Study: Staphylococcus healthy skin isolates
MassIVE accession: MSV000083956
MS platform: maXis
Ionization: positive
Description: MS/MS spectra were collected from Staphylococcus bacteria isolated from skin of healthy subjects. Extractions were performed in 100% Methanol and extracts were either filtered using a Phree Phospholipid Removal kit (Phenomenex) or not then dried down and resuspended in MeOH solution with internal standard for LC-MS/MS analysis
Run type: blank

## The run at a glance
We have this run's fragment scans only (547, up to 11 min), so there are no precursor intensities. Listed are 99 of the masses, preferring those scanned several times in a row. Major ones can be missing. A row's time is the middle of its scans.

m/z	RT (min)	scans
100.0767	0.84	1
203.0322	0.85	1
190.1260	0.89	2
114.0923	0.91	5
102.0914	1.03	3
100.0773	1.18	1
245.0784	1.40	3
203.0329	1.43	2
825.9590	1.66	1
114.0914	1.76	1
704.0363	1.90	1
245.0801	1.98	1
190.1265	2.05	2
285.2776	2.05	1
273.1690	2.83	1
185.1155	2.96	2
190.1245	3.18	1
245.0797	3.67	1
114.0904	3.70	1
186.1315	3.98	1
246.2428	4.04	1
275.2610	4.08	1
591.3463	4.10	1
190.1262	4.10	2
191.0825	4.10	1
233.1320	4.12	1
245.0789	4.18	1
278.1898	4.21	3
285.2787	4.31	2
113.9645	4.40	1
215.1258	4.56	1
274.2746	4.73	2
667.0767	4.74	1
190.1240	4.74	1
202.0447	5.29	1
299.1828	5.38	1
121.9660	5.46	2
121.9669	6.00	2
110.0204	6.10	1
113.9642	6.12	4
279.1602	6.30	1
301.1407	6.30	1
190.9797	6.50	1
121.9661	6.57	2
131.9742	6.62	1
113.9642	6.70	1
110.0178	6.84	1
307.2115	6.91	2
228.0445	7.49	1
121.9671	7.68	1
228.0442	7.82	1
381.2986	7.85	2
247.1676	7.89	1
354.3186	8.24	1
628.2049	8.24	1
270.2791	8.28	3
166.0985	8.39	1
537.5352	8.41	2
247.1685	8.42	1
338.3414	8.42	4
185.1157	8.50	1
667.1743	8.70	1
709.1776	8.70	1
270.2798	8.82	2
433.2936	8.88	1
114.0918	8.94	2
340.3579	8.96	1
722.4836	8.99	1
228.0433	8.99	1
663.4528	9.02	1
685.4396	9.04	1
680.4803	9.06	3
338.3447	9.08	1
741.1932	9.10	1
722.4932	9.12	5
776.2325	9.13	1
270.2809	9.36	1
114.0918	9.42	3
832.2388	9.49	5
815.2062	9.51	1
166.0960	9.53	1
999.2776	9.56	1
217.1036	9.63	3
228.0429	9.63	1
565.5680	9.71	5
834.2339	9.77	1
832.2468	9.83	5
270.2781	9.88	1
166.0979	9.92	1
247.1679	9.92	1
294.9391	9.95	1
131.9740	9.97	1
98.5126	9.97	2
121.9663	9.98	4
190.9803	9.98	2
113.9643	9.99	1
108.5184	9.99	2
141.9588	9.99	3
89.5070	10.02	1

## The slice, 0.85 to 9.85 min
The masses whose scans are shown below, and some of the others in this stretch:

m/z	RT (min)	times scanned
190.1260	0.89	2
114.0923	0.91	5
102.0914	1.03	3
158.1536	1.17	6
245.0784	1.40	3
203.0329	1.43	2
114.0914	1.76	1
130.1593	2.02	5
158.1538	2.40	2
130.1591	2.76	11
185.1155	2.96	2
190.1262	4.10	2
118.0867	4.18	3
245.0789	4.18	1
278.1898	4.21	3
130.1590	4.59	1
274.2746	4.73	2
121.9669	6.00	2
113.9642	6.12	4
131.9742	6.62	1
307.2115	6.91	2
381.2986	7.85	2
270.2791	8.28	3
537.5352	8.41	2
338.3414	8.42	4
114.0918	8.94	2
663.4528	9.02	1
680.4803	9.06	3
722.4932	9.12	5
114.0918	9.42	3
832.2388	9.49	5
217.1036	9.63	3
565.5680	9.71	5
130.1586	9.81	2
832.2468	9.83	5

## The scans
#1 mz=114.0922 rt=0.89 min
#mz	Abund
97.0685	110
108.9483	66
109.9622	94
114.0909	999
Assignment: Ion formula probably C6H12NO+. Another ion of the same compound would help confirm this.

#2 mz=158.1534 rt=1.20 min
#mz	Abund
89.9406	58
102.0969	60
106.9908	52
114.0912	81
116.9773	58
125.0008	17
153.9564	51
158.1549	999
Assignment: Ion C9H20NO+, likely [M+H]+ of C9H19NO; structure open.

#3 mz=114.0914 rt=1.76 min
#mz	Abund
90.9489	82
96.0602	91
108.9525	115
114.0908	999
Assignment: Ion formula probably C6H12NO+.

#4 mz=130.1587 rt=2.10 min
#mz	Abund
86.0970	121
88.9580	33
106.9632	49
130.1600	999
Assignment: Composition C8H20N+; not identified further. (p = 1.00).
Assigned peaks: m/z 86.0970 C5H12N+ (loss of C3H8); m/z 130.1600 C8H20N+ (precursor)

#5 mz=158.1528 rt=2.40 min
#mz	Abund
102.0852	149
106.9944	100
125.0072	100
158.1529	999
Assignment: Ion formula probably C9H20NO+.

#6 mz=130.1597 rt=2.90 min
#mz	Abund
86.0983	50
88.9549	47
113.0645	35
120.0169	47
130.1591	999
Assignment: Ion formula probably C8H20N+.

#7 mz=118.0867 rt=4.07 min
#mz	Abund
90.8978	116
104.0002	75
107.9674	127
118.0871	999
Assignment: Ion formula probably C5H12NO2+.

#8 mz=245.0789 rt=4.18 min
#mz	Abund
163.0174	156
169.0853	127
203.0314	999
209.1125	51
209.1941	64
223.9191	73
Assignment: Ion formula probably C12H14NaO4+. Another ion of the same compound would help confirm this. (p = 0.68).
Assigned peaks: m/z 169.0853 C9H13O3+ (loss of C3HNaO); m/z 203.0314 C9H8NaO4+ (loss of C3H6)

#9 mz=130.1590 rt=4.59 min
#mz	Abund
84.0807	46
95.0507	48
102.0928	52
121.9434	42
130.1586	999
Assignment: Ion formula probably C8H20N+.

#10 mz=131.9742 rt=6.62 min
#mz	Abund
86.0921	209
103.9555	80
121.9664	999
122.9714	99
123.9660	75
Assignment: Reads as inorganic or metal-containing ion. (p = 0.80)

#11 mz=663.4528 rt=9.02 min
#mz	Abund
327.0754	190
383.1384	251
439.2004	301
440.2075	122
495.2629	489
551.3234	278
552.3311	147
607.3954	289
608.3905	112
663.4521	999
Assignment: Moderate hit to Tris(2,4-di-tert-butylphenyl)phosphate, CC(C)(C)c1ccc(OP(=O)(Oc2ccc(C(C)(C)C)cc2C(C)(C)C)Oc2ccc(C(C)(C)C)cc2C(C)(C)C)c(C(C)(C)C)c1; C42H63O4P as [M+H]+. The formula is firmer than the structure.
Assigned peaks: m/z 327.0754 C18H16O4P+; m/z 383.1384 C22H24O4P+; m/z 439.2004 C26H32O4P+; m/z 495.2629 C30H40O4P+; m/z 607.3954 C38H56O4P+ (loss of C4H8); m/z 663.4521 C42H64O4P+ (precursor)

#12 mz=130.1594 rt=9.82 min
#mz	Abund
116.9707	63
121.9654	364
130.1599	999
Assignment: Composition C8H20N+; not identified further. A better scan would help confirm this.

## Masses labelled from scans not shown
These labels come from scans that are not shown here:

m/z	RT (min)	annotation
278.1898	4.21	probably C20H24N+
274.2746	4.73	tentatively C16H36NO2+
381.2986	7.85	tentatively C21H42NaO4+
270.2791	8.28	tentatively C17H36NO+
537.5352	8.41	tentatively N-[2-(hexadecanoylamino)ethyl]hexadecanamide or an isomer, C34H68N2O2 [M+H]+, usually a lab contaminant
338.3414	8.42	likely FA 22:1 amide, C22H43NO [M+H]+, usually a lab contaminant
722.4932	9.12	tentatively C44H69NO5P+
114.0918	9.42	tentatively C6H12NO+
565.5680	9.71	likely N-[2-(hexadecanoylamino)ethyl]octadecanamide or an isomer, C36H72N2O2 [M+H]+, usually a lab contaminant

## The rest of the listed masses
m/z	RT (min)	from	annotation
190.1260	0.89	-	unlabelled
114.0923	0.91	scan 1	tentatively C6H12NO+
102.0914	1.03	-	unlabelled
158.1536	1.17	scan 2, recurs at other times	probably C9H19NO [M+H]+ (perhaps background, or a peak's tail)
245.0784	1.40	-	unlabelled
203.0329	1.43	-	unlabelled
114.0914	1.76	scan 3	tentatively C6H12NO+
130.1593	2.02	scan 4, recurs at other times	C8H20N+ (perhaps background, or a peak's tail)
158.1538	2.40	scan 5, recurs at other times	tentatively C9H20NO+ (perhaps background, or a peak's tail)
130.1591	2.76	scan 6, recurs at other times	tentatively C8H20N+ (perhaps background, or a peak's tail)
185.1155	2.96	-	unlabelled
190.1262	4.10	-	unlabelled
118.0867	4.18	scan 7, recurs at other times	tentatively C5H12NO2+ (perhaps background, or a peak's tail)
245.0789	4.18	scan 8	tentatively C12H14NaO4+
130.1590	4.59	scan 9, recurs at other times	tentatively C8H20N+ (perhaps background, or a peak's tail)
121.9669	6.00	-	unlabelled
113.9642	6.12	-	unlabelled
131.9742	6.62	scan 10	probably an inorganic or metal-containing ion
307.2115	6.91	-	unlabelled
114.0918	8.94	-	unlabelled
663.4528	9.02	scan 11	tentatively Tris(2,4-di-tert-butylphenyl)phosphate or an isomer, C42H63O4P [M+H]+, usually a lab contaminant
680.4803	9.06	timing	probably [M+NH4]+ of the molecule that gives 663.4528 (tentatively Tris(2,4-di-tert-butylphenyl)phosphate or an isomer), usually a lab contaminant
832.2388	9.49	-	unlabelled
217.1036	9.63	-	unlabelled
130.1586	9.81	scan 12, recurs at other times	probably C8H20N+ (perhaps background, or a peak's tail)
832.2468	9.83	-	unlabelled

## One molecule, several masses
- At 9.02 min, 2 masses probably come from one molecule, tentatively Tris(2,4-di-tert-butylphenyl)phosphate or an isomer (C42H63O4P), usually a lab contaminant: 663.4528 [M+H]+ and 680.4803 [M+NH4]+.